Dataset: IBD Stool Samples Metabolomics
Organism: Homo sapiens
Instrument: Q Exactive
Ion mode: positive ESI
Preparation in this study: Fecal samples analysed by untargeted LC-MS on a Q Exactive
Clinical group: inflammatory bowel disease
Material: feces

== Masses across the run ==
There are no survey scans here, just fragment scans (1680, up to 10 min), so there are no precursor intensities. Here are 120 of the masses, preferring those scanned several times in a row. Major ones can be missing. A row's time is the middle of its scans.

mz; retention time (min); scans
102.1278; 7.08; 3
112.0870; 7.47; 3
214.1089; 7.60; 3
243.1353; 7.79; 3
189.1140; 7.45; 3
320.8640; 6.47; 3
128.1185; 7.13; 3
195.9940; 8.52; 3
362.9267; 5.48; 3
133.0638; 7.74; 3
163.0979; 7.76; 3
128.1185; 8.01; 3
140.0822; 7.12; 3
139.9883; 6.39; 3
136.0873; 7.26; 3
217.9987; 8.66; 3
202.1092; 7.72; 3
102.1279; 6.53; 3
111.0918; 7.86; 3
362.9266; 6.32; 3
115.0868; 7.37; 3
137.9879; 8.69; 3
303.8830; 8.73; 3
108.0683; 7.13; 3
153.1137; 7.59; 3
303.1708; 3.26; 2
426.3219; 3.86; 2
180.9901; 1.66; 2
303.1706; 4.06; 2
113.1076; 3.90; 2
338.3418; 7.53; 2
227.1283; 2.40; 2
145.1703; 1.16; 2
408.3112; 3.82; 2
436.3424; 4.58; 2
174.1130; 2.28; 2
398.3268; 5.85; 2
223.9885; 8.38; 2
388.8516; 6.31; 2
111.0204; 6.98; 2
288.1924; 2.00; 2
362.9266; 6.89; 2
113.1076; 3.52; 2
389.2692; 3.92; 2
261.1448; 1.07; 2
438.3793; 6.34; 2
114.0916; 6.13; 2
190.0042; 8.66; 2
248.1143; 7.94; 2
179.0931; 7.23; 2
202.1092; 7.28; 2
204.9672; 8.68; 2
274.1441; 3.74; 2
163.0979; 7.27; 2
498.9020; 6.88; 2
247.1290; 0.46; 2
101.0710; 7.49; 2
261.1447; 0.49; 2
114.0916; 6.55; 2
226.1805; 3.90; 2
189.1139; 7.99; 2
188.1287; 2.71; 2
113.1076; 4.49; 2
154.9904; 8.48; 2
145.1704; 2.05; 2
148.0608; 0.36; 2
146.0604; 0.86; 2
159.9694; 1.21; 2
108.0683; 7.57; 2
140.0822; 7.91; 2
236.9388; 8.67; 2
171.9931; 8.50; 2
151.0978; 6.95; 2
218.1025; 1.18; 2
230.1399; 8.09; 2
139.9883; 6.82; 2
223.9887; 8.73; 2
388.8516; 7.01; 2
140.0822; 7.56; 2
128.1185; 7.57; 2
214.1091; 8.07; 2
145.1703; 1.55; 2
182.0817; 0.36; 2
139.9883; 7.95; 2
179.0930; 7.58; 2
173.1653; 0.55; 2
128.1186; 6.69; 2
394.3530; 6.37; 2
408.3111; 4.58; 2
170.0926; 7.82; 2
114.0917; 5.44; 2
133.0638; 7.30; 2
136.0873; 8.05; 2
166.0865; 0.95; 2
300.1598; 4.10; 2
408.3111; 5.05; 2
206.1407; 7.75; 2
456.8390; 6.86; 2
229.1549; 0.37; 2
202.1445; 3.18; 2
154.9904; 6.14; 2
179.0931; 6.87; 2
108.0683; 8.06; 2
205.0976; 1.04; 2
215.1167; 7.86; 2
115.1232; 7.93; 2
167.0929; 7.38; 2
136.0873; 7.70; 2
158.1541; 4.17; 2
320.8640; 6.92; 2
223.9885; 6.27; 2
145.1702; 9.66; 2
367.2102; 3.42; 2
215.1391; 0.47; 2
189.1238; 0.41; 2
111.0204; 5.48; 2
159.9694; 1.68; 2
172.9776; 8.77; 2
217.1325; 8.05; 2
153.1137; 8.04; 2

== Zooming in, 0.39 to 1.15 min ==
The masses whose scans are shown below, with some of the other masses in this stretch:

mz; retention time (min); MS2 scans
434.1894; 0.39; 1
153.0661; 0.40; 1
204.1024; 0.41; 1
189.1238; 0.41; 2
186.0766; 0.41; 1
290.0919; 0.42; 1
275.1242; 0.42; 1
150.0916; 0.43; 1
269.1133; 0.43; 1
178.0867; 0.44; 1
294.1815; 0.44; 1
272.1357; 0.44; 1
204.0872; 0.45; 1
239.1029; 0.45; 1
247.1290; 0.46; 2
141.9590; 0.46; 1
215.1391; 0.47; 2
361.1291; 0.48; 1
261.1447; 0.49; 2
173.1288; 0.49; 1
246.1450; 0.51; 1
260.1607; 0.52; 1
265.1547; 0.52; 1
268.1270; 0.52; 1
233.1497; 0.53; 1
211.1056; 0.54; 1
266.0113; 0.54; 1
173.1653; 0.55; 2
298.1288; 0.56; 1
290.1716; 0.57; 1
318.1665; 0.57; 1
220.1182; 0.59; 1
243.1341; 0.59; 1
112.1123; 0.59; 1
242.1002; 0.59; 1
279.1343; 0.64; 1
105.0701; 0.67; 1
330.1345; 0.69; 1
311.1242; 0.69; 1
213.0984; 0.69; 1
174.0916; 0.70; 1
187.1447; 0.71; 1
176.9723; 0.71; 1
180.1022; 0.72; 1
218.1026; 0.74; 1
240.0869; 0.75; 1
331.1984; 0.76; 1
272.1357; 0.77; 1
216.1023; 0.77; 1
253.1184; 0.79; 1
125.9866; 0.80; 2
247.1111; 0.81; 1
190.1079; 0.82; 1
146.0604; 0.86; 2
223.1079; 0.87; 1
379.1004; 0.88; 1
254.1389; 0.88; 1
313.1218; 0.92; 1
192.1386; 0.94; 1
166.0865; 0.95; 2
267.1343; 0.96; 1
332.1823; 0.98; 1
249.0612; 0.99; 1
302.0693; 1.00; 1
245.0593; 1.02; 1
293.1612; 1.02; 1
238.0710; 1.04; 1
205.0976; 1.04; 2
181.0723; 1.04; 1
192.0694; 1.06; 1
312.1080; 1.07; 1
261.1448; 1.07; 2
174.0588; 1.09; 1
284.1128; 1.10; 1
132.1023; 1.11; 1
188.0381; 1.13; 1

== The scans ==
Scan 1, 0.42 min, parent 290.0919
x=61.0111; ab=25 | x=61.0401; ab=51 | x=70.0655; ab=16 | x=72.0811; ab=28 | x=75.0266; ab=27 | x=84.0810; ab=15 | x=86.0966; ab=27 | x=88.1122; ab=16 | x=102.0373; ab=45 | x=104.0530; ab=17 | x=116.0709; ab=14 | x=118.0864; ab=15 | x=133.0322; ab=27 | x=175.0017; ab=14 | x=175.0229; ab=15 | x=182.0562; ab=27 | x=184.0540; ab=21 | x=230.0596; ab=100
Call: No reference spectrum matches. No formula scored well. Fragments with one fitting formula: 118.0864 C5H12NO2+, 116.0709 C5H10NO2+, 88.1122 C5H14N+, 86.0966 C5H12N+, 84.0810 C5H10N+, 72.0811 C4H10N+, 70.0655 C4H8N+. Possible markers: 86.0966 (leucine or isoleucine immonium), 70.0655 (proline immonium).

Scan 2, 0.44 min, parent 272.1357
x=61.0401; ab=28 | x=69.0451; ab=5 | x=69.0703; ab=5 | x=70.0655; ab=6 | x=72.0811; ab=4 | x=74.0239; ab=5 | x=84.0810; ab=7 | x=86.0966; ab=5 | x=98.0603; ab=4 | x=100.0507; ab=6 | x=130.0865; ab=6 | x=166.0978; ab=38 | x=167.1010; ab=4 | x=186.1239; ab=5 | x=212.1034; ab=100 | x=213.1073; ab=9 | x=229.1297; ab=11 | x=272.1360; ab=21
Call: Likely formula C10H17N5O4 ([M+H]+, ion C10H18N5O4+). Class: Carboxylic acids and derivatives.
Annotated peaks:
  69.0451 C3H5N2+
  69.0703 C5H9+
  70.0655 C4H8N+
  72.0811 C4H10N+
  74.0239 C2H4NO2+
  84.0810 C5H10N+
  86.0966 C5H12N+
  98.0603 C5H8NO+
  100.0507 C3H6N3O+
  130.0865 C6H12NO2+
  166.0978 C8H12N3O+
  186.1239 C8H16N3O2+ (loss of C2H2N2O2)
  212.1034 C9H14N3O3+ (loss of CH4N2O)
  229.1297 C9H17N4O3+ (loss of HNCO)
  272.1360 precursor

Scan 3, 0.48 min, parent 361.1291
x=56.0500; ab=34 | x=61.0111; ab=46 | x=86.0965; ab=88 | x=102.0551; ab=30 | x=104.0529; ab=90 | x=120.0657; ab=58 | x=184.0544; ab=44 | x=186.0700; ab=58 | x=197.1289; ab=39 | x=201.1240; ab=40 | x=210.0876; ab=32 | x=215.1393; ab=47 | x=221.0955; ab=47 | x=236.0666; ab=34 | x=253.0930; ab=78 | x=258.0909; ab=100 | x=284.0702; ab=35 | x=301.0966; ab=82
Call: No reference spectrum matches. No formula scored well. Fragments with one fitting formula: 120.0657 C4H10NO3+, 102.0551 C4H8NO2+, 86.0965 C5H12N+, 56.0500 C3H6N+. Possible markers: 86.0965 (leucine or isoleucine immonium).

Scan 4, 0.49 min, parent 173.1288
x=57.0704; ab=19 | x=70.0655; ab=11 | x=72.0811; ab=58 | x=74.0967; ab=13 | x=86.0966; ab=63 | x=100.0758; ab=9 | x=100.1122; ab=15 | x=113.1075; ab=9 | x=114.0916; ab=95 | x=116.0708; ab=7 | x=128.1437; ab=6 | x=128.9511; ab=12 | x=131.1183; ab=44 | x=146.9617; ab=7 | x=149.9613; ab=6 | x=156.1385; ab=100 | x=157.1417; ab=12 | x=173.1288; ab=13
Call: Likely formula C8H16N2O2 ([M+H]+, ion C8H17N2O2+). Class: Carboxylic acids and derivatives.
Annotated peaks:
  57.0704 C4H9+
  70.0655 C4H8N+
  72.0811 C4H10N+
  74.0967 C4H12N+ (loss of C4H5NO2)
  86.0966 C5H12N+ (loss of C3H5NO2)
  100.0758 C5H10NO+ (loss of C3H7NO)
  100.1122 C6H14N+ (loss of C2H3NO2)
  113.1075 C6H13N2+ (loss of C2H4O2)
  114.0916 C6H12NO+ (loss of C2H5NO)
  116.0708 C5H10NO2+ (loss of C3H7N)
  131.1183 C6H15N2O+ (loss of C2H2O)
  173.1288 precursor

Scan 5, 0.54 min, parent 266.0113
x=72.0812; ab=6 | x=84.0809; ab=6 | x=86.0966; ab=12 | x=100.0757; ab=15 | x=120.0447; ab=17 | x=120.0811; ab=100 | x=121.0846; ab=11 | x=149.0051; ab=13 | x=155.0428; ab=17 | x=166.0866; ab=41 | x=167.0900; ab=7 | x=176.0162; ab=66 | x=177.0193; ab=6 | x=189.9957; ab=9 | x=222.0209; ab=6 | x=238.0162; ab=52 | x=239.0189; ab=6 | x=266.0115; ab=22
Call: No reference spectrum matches. No formula scored well. Precursor loses CO to 238.0162.

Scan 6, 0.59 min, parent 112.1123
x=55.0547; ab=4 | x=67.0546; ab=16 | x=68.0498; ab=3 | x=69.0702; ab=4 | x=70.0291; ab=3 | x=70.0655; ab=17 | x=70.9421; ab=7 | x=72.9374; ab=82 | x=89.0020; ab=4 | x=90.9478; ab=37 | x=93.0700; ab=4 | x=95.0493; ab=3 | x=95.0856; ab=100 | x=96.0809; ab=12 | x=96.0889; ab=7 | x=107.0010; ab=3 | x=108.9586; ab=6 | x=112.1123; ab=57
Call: Likely formula C7H13N ([M+H]+, ion C7H14N+).
Annotated peaks:
  67.0546 C5H7+ (loss of C2H7N)
  69.0702 C5H9+ (loss of C2H5N)
  70.0655 C4H8N+ (loss of C3H6)
  95.0856 C7H11+ (loss of NH3)
  96.0809 C6H10N+ (loss of CH4)
  112.1123 precursor

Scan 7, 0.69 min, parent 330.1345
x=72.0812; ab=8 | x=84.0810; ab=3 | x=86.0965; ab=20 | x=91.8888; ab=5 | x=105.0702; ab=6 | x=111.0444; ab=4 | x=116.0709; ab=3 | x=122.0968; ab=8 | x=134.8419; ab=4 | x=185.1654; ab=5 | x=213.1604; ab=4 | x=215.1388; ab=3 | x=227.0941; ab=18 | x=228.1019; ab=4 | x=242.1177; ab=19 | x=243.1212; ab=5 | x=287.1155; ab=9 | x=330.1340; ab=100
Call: Tentative composition C18H20NO5+.
Annotated peaks:
  72.0812 C4H10N+
  84.0810 C5H10N+
  86.0965 C5H12N+
  105.0702 C8H9+
  111.0444 C6H7O2+
  116.0709 C5H10NO2+
  122.0968 C8H12N+
  227.0941 C14H13NO2+•
  228.1019 C14H14NO2+
  242.1177 C15H16NO2+ (loss of C3H4O3)
  287.1155 C16H17NO4+•
  330.1340 precursor

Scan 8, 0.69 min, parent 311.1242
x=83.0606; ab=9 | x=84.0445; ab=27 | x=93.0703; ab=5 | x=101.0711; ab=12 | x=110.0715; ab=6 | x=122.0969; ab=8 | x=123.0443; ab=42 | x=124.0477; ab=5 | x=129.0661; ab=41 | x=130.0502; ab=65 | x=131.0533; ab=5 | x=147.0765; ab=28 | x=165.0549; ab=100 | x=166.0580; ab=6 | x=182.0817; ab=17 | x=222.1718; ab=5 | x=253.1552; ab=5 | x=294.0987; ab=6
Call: Likely formula C14H18N2O6 ([M+H]+, ion C14H19N2O6+). Class: Carboxylic acids and derivatives.
Annotated peaks:
  83.0606 C4H7N2+
  84.0445 C4H6NO+
  93.0703 C7H9+
  101.0711 C4H9N2O+
  122.0969 C8H12N+
  123.0443 C7H7O2+
  129.0661 C5H9N2O2+
  130.0502 C5H8NO3+
  147.0765 C5H11N2O3+
  165.0549 C9H9O3+
  182.0817 C9H12NO3+
  294.0987 C14H16NO6+ (loss of NH3)
Ranked candidates for C14H18N2O6 [M+H]+:
  NC(=O)CCC(NC(=O)CCc1ccc(O)c(O)c1)C(=O)O (in silico): 20%
  none of these: 80%

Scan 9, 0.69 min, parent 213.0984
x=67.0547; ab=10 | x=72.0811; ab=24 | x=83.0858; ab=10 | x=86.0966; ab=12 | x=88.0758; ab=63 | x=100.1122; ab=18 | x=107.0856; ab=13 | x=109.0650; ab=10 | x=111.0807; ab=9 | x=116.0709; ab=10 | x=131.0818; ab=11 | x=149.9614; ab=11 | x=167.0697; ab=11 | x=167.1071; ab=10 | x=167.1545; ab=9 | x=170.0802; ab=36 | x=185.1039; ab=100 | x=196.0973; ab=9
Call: Tentative composition C8H13N4O3+.
Annotated peaks:
  67.0547 C5H7+
  72.0811 C4H10N+
  83.0858 C6H11+
  86.0966 C5H12N+
  88.0758 C4H10NO+
  116.0709 C5H10NO2+ (loss of C3H3N3O)
  131.0818 C5H11N2O2+ (loss of C3H2N2O)
  167.0697 C7H9N3O2+•
  170.0802 C6H10N4O2+•
  185.1039 C7H13N4O2+ (loss of CO)

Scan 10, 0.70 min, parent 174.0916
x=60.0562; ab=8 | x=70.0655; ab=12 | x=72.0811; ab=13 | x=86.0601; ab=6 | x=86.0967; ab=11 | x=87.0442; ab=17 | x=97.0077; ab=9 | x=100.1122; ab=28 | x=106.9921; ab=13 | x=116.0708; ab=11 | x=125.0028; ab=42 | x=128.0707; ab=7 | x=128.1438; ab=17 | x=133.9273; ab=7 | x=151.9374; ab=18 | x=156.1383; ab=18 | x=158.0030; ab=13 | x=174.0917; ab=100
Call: Tentative composition C11H12NO+. This scan alone may not settle the call. Some main peaks are unassigned, so the spectrum may be mixed.

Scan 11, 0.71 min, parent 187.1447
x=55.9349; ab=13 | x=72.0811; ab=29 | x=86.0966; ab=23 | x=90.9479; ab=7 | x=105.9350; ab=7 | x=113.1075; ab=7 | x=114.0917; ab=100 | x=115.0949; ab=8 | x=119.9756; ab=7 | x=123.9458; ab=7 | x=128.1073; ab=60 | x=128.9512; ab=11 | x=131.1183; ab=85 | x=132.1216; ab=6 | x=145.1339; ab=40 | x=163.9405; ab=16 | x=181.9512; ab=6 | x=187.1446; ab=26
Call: Likely formula C9H18N2O2 ([M+H]+, ion C9H19N2O2+). Class: Carboxylic acids and derivatives.
Annotated peaks:
  72.0811 C4H10N+
  86.0966 C5H12N+
  113.1075 C6H13N2+ (loss of C3H6O2)
  114.0917 C6H12NO+ (loss of C3H7NO)
  128.1073 C7H14NO+ (loss of C2H5NO)
  131.1183 C6H15N2O+ (loss of C3H4O)
  145.1339 C7H17N2O+ (loss of C2H2O)
  187.1446 precursor
Ranked candidates for C9H18N2O2 [M+H]+:
  N-(4-acetamidobutyl)propanamide, CCC(=O)NCCCCNC(C)=O (in silico): 23%
  none of these: 77%

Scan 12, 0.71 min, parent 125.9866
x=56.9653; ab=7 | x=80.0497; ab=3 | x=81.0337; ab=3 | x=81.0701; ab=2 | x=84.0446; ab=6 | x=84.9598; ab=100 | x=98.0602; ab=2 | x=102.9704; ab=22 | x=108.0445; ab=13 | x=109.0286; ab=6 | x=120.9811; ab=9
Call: Probably not a sample metabolite as such: calcium adduct ion, CaC3H4NO2+.

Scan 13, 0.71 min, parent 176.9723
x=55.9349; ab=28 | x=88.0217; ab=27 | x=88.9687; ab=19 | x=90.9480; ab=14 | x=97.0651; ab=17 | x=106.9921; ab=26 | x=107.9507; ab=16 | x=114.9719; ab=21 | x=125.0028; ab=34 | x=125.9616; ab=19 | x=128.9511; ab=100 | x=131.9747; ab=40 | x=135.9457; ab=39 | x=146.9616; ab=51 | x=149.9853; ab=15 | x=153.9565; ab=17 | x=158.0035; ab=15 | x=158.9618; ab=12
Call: Likely inorganic or metal-containing ion.

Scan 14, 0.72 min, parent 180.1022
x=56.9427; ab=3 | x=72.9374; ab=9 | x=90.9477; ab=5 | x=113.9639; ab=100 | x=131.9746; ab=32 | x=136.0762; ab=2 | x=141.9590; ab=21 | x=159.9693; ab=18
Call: Likely inorganic or metal-containing ion.

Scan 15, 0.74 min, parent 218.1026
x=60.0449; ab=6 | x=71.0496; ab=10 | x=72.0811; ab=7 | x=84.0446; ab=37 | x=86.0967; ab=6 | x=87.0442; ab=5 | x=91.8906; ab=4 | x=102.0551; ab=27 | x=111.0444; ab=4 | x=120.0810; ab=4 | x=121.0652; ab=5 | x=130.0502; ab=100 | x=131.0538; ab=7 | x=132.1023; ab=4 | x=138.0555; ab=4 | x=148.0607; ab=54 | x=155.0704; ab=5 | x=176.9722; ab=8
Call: Likely formula C9H15NO5 ([M+H]+, ion C9H16NO5+). Class: Carboxylic acids and derivatives.
Annotated peaks:
  60.0449 C2H6NO+
  71.0496 C4H7O+
  72.0811 C4H10N+
  84.0446 C4H6NO+
  86.0967 C5H12N+
  87.0442 C4H7O2+
  102.0551 C4H8NO2+
  111.0444 C6H7O2+
  120.0810 C8H10N+
  121.0652 C8H9O+
  130.0502 C5H8NO3+ (loss of C4H8O2)
  132.1023 C6H14NO2+ (loss of C3H2O3)
  148.0607 C5H10NO4+ (loss of C4H6O)
  155.0704 C8H11O3+ (loss of CH5NO2)
Ranked candidates for C9H15NO5 [M+H]+:
  2-(butanoylamino)pentanedioic acid, CCCC(=O)NC(CCC(=O)O)C(=O)O: 42%
  none of these: 58%

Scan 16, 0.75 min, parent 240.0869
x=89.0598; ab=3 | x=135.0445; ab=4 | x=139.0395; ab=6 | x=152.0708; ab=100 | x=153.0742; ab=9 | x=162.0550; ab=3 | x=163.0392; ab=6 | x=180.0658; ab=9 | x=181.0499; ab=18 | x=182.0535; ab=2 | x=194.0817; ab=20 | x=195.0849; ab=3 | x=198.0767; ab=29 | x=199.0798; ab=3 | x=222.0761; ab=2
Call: Neutral formula C11H13NO5 ([M+H]+); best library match N-Acetyl-3-hydroxy-L-tyrosine, SMILES CC(=O)NC(Cc1ccc(O)c(O)c1)C(=O)O. (Carboxylic acids and derivatives).
Annotated peaks:
  135.0445 C8H7O2+
  139.0395 C7H7O3+
  152.0708 C8H10NO2+ (loss of C3H4O3)
  162.0550 C9H8NO2+ (loss of C2H6O3)
  163.0392 C9H7O3+ (loss of C2H7NO2)
  180.0658 C9H10NO3+ (loss of C2H4O2)
  181.0499 C9H9O4+ from *C(Cc1ccc(O)c(O)c1)C(=O)O
  194.0817 C10H12NO3+ (loss of CH2O2)
  198.0767 C9H12NO4+ (loss of C2H2O)
  222.0761 C11H12NO4+ (loss of H2O)

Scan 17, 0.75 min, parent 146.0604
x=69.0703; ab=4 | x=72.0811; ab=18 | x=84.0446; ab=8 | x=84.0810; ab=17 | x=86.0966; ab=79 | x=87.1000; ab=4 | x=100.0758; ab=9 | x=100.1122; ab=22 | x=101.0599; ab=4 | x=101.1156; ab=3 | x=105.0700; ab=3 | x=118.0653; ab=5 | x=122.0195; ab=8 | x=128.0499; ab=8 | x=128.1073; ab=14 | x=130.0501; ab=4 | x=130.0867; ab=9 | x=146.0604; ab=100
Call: The ion is C9H8NO+. Possibly formed in the source. Some main peaks are unassigned, so the spectrum may be mixed.

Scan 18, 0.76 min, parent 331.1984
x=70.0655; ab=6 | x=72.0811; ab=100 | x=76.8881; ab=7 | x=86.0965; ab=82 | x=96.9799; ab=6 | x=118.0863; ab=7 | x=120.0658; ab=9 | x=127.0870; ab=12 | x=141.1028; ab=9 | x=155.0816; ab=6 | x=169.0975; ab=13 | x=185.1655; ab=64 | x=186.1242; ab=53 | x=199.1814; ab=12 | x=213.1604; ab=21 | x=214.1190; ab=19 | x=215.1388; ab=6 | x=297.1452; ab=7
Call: Tentatively Asn-Val-Val, CC(C)C(NC(=O)C(NC(=O)C(N)CC(N)=O)C(C)C)C(=O)O or a related isomer (C14H26N4O5, [M+H]+). Class: Polypeptides.
Annotated peaks:
  70.0655 C4H8N+
  72.0811 C4H10N+
  86.0965 C5H12N+
  118.0863 C5H12NO2+
  120.0658 C4H10NO3+
  127.0870 C6H11N2O+
  141.1028 C7H13N2O+
  155.0816 C7H11N2O2+
  169.0975 C8H13N2O2+
  185.1655 C10H21N2O+
  186.1242 C8H16N3O2+
  199.1814 C11H23N2O+
  213.1604 C11H21N2O2+
  214.1190 C9H16N3O3+
  215.1388 C10H19N2O3+
Ranked candidates for C14H26N4O5 [M+H]+:
  Asn-Val-Val, CC(C)C(NC(=O)C(NC(=O)C(N)CC(N)=O)C(C)C)C(=O)O: 37%
  none of these: 63%

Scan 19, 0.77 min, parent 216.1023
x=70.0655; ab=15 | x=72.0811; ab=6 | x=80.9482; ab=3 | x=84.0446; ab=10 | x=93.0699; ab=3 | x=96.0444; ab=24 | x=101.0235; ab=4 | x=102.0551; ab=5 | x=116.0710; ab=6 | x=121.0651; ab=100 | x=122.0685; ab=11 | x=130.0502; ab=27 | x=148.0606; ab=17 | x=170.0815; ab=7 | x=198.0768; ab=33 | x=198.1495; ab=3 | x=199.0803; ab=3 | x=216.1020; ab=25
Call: Tentative composition C13H14NO2+.
Annotated peaks:
  70.0655 C4H8N+
  84.0446 C4H6NO+
  96.0444 C5H6NO+
  102.0551 C4H8NO2+
  116.0710 C5H10NO2+
  121.0651 C8H9O+ (loss of C5H5NO)
  216.1020 precursor

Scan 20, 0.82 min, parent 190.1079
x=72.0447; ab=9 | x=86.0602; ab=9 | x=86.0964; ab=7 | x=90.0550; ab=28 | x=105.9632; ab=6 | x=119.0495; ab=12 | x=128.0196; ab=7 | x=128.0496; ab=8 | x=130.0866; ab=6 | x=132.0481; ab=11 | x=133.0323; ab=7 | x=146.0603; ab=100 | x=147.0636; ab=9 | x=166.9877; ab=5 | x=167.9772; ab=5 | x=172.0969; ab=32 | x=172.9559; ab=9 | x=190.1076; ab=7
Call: Tentative composition C8H16NO4+. Some main peaks are unassigned, so the spectrum may be mixed.

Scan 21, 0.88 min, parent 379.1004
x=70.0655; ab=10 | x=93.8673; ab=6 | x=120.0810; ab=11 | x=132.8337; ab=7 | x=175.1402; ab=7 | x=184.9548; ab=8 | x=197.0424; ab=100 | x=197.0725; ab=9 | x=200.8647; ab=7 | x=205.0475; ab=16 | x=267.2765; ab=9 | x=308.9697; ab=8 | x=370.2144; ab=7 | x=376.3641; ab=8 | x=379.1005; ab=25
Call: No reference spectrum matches. No formula scored well. Fragments with one fitting formula: 120.0810 C8H10N+, 70.0655 C4H8N+.

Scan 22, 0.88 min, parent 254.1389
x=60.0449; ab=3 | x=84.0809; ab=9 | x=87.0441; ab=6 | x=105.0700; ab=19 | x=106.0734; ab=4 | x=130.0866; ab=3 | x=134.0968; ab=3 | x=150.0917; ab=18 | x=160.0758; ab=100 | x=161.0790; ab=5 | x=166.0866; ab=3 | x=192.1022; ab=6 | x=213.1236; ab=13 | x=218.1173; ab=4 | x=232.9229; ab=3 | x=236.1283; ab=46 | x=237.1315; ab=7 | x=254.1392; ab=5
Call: Likely formula C13H19NO4 ([M+H]+, ion C13H20NO4+).
Annotated peaks:
  84.0809 C5H10N+
  87.0441 C4H7O2+
  105.0700 C8H9+
  150.0917 C9H12NO+
  160.0758 C10H10NO+
  192.1022 C11H14NO2+ (loss of C2H6O2)
  236.1283 C13H18NO3+ (loss of H2O)
  254.1392 precursor

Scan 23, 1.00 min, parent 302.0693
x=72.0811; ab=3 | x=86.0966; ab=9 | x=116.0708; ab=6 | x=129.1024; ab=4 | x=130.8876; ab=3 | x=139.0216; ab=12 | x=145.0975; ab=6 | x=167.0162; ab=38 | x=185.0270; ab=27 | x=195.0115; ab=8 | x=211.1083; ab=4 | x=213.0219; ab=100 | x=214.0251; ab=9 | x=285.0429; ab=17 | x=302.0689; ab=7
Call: The ion is C12H16NO6S+. Class: Carboxylic acids and derivatives.
Annotated peaks:
  86.0966 C5H12N+
  116.0708 C5H10NO2+
  139.0216 C7H7OS+
  167.0162 C8H7O2S+
  185.0270 C8H9O3S+
  195.0115 C9H7O3S+
  213.0219 C9H9O4S+ (loss of C3H7NO2)
  285.0429 C12H13O6S+ (loss of NH3)
  302.0689 precursor

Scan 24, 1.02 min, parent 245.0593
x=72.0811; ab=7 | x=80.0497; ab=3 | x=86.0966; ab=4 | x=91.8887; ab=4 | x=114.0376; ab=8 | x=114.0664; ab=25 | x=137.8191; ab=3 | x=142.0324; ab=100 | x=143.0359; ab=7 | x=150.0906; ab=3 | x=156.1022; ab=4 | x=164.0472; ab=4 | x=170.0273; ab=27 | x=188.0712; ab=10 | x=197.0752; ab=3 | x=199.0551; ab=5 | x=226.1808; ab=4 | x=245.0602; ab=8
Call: Likely formula C9H12N2O4S ([M+H]+, ion C9H13N2O4S+). Class: Carboxylic acids and derivatives.
Annotated peaks:
  72.0811 C4H10N+
  114.0376 C5H8NS+
  142.0324 C6H8NOS+
  170.0273 C7H8NO2S+ (loss of C2H5NO2)
  245.0602 precursor

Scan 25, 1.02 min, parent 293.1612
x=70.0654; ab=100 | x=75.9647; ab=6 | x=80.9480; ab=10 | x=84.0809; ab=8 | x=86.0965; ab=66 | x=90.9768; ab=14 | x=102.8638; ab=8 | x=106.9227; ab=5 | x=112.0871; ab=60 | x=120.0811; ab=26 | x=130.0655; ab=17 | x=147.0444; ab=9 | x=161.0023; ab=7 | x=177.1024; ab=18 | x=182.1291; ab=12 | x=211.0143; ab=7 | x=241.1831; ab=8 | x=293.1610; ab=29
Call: The ion is C14H21N4O3+. This ion alone may not settle the call.
Annotated peaks:
  70.0654 C4H8N+
  84.0809 C5H10N+
  86.0965 C5H12N+
  112.0871 C5H10N3+
  120.0811 C8H10N+
  130.0655 C9H8N+
  147.0444 C9H7O2+
  177.1024 C10H13N2O+
  182.1291 C9H16N3O+
  293.1610 precursor

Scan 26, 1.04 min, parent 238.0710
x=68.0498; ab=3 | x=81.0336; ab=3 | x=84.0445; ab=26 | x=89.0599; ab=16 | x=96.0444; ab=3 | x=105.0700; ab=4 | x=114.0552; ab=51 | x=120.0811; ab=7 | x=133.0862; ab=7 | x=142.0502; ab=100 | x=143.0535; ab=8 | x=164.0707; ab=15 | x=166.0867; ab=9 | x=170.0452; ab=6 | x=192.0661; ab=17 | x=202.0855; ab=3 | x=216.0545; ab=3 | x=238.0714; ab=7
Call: The ion is C11H12NO5+. Class: Carboxylic acids and derivatives. Possibly formed in the source.
Annotated peaks:
  84.0445 C4H6NO+
  105.0700 C8H9+
  114.0552 C5H8NO2+
  120.0811 C8H10N+
  142.0502 C6H8NO3+ (loss of C5H4O2)
  164.0707 C9H10NO2+ (loss of C2H2O3)
  166.0867 C9H12NO2+ (loss of C2O3)
  170.0452 C7H8NO4+ (loss of C4H4O)
  192.0661 C10H10NO3+ (loss of CH2O2)
  238.0714 precursor

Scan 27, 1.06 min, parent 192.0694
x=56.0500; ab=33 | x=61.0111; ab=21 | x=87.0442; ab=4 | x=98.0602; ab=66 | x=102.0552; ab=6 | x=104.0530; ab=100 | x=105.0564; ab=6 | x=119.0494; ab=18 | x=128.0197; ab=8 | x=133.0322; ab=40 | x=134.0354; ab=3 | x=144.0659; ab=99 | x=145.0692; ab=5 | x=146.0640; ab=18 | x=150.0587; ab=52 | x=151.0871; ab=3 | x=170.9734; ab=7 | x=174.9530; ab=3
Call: N-acetyl-dl-methionine, C7H13NO3S, [M+H]+, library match (level 2). SMILES CSCCC(NC(C)=O)C(=O)O Ambiguous: CCCC(=O)NC(CS)C(=O)O fits too.
Annotated peaks:
  56.0500 C3H6N+
  61.0111 C2H5S+
  98.0602 C5H8NO+ (loss of C2H6O2S)
  102.0552 C4H8NO2+ (loss of C3H6OS)
  104.0530 C4H10NS+ (loss of C3H4O3)
  133.0322 C5H9O2S+ (loss of C2H5NO)
  144.0659 C6H10NO3+ (loss of CH4S)
  146.0640 C6H12NOS+ (loss of CH2O2)
  150.0587 C5H12NO2S+ (loss of C2H2O)

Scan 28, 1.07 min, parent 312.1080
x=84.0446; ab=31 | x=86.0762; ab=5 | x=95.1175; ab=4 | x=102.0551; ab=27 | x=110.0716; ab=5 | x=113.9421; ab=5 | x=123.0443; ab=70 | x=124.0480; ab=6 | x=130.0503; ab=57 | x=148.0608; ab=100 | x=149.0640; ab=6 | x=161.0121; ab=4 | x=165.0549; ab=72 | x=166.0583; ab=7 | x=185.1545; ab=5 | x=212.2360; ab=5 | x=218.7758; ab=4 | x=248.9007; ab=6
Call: Likely formula C14H17NO7 ([M+H]+, ion C14H18NO7+). Class: Carboxylic acids and derivatives.
Annotated peaks:
  84.0446 C4H6NO+
  102.0551 C4H8NO2+
  123.0443 C7H7O2+
  130.0503 C5H8NO3+
  148.0608 C5H10NO4+
  165.0549 C9H9O3+
Ranked candidates for C14H17NO7 [M+H]+:
  2-[3-(3,4-dihydroxyphenyl)propanoylamino]pentanedioic acid, O=C(O)CCC(NC(=O)CCc1ccc(O)c(O)c1)C(=O)O (in silico): 18%
  none of these: 82%

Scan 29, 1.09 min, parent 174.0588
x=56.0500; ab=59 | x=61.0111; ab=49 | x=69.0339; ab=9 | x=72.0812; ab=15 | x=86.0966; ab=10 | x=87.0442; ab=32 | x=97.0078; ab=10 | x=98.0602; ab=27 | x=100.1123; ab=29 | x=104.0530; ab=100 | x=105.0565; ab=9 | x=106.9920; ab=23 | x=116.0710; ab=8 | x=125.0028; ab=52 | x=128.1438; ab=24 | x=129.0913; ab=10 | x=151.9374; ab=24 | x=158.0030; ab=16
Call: Tentatively N-acetyl-dl-methionine, CSCCC(NC(C)=O)C(=O)O or a related isomer (C7H13NO3S, [M+H-H2O]+).
Annotated peaks:
  56.0500 C3H6N+
  61.0111 C2H5S+
  69.0339 C4H5O+
  72.0812 C4H10N+
  86.0966 C5H12N+ (loss of C2O2S)
  87.0442 C4H7O2+ (loss of C3H5NS)
  98.0602 C5H8NO+ (loss of C2H4OS)
  104.0530 C4H10NS+ (loss of C3H2O2)
  116.0710 C5H10NO2+ (loss of C2H2S)
Ranked candidates for C7H13NO3S [M+H-H2O]+:
  N-acetyl-dl-methionine, CSCCC(NC(C)=O)C(=O)O: 43%
  none of these: 57%

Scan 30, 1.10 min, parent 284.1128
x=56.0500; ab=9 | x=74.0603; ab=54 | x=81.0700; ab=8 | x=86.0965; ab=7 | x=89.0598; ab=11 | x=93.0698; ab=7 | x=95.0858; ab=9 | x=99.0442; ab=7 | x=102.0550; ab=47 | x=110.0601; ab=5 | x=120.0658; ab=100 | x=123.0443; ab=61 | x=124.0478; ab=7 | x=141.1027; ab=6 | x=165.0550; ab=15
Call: Likely CC(O)C(NC(=O)CCc1ccc(O)c(O)c1)C(=O)O (C13H17NO6, [M+H]+). Class: Carboxylic acids and derivatives.
Annotated peaks:
  56.0500 C3H6N+
  74.0603 C3H8NO+
  81.0700 C6H9+
  86.0965 C5H12N+
  89.0598 C4H9O2+
  93.0698 C7H9+
  95.0858 C7H11+
  99.0442 C5H7O2+
  102.0550 C4H8NO2+
  110.0601 C6H8NO+
  120.0658 C4H10NO3+ from *NC(C(=O)O)C(C)O
  123.0443 C7H7O2+ from *Cc1ccc(O)c(O)c1
  165.0550 C9H9O3+ from *C(=O)CCc1ccc(O)c(O)c1
Ranked candidates for C13H17NO6 [M+H]+:
  CC(O)C(NC(=O)CCc1ccc(O)c(O)c1)C(=O)O: 73%
  none of these: 27%

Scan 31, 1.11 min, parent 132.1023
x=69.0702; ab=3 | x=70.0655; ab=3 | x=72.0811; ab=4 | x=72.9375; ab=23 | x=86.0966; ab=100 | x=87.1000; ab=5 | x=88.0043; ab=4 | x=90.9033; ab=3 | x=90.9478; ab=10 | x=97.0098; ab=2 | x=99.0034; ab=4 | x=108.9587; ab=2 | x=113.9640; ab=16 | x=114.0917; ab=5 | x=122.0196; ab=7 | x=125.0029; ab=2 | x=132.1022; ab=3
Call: Likely formula C6H13NO2 ([M+H]+, ion C6H14NO2+). Class: Carboxylic acids and derivatives.
Annotated peaks:
  86.0966 C5H12N+ (loss of CH2O2)
  114.0917 C6H12NO+ (loss of H2O)
  132.1022 precursor
Ranked candidates for C6H13NO2 [M+H]+:
  Leucine, CC(C)CC(N)C(=O)O: 29%
  Isoleucine, CCC(C)C(N)C(=O)O: 12%
  Norleucine, CCCCC(N)C(=O)O: 5%
  none of these: 54%

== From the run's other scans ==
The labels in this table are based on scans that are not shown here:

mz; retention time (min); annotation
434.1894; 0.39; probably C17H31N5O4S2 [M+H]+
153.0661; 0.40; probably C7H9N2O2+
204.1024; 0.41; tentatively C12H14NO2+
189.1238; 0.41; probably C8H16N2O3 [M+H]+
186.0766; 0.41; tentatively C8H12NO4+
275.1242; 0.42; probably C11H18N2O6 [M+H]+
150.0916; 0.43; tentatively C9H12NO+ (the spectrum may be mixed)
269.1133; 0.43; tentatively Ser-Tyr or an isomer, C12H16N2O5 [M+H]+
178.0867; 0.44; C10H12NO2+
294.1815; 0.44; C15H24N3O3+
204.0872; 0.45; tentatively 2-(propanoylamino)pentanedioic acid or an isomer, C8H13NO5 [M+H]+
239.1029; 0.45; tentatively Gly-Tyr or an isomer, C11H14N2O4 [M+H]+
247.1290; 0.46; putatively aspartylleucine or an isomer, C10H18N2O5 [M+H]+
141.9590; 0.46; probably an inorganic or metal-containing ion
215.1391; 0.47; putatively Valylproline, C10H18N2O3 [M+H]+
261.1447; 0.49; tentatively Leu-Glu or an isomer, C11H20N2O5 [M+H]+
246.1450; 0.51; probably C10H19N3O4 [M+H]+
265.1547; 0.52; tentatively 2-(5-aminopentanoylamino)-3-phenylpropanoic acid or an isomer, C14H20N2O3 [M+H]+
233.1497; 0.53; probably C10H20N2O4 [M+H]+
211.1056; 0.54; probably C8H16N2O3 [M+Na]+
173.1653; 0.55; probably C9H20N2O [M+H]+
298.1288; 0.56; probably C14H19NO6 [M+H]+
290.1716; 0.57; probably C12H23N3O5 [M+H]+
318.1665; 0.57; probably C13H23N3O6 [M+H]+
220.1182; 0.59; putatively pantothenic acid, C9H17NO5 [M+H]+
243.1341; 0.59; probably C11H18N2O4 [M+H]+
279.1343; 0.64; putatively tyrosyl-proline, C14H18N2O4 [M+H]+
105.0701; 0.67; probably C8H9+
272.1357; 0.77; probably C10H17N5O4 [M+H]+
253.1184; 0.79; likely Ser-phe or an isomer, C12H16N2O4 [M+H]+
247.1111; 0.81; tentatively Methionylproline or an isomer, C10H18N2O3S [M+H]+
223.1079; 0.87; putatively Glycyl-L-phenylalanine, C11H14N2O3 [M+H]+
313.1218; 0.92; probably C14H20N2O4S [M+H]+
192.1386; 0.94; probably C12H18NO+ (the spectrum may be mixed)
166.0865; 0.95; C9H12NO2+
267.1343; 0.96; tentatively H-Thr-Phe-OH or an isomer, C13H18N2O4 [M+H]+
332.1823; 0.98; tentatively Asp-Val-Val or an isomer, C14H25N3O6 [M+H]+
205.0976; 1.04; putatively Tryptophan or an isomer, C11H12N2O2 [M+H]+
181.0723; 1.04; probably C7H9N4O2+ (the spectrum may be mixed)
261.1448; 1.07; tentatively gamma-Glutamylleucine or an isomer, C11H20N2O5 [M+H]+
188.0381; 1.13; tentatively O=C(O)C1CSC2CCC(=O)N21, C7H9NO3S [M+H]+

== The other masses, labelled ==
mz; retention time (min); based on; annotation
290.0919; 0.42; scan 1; no label
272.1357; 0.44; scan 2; probably C10H17N5O4 [M+H]+
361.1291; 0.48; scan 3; no label
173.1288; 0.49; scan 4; probably C8H16N2O2 [M+H]+
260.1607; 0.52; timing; probably [M+NH4]+ of the molecule that gives 243.1341 (C11H18N2O4)
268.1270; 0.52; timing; probably [M+Na]+ of the molecule that gives 246.1450 (C10H19N3O4)
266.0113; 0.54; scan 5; no label
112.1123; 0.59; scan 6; probably C7H13N [M+H]+
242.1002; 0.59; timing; probably [M+Na]+ of the molecule that gives 220.1182 (putatively pantothenic acid)
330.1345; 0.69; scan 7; tentatively C18H20NO5+
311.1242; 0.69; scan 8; probably C14H18N2O6 [M+H]+
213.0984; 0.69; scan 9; tentatively C8H13N4O3+
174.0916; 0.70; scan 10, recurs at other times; tentatively C11H12NO+ (the spectrum may be mixed) (perhaps background, or a peak's tail)
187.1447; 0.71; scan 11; probably C9H18N2O2 [M+H]+
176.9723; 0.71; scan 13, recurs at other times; probably an inorganic or metal-containing ion (perhaps background, or a peak's tail)
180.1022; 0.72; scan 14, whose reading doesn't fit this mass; no label
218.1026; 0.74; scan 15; probably C9H15NO5 [M+H]+
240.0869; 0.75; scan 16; putatively N-Acetyl-3-hydroxy-L-tyrosine, C11H13NO5 [M+H]+
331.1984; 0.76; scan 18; tentatively Asn-Val-Val or an isomer, C14H26N4O5 [M+H]+
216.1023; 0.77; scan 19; tentatively C13H14NO2+
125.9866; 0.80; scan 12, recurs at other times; probably a calcium adduct ion (perhaps background, or a peak's tail)
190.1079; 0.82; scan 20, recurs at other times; tentatively C8H16NO4+ (the spectrum may be mixed) (perhaps background, or a peak's tail)
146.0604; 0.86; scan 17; probably C9H8NO+ (the spectrum may be mixed)
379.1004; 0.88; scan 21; no label
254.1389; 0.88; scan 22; probably C13H19NO4 [M+H]+
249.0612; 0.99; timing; probably [M+2Na-H]+ of the molecule that gives 205.0976 (putatively Tryptophan or an isomer)
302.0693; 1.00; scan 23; C12H16NO6S+
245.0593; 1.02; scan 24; probably C9H12N2O4S [M+H]+
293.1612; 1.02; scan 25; probably C14H21N4O3+
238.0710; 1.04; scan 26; C11H12NO5+
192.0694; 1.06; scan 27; putatively N-acetyl-dl-methionine or an isomer, C7H13NO3S [M+H]+
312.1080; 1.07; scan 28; probably C14H17NO7 [M+H]+
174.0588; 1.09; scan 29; tentatively N-acetyl-dl-methionine or an isomer, C7H13NO3S [M+H-H2O]+
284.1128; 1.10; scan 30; likely CC(O)C(NC(=O)CCc1ccc(O)c(O)c1)C(=O)O, C13H17NO6 [M+H]+
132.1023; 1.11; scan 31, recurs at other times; probably C6H13NO2 [M+H]+ (perhaps background, or a peak's tail)

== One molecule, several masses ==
- At 0.51 min, 2 masses probably come from one molecule, C10H19N3O4: 246.1450 [M+H]+ and 268.1270 [M+Na]+.
- At 0.59 min, 2 masses probably come from one molecule, putatively pantothenic acid (C9H17NO5): 220.1182 [M+H]+ and 242.1002 [M+Na]+.
- At 0.59 min, 2 masses probably come from one molecule, C11H18N2O4: 243.1341 [M+H]+ and 260.1607 [M+NH4]+.
- At 1.04 min, 2 masses probably come from one molecule, putatively Tryptophan or an isomer (C11H12N2O2): 205.0976 [M+H]+ and 249.0612 [M+2Na-H]+.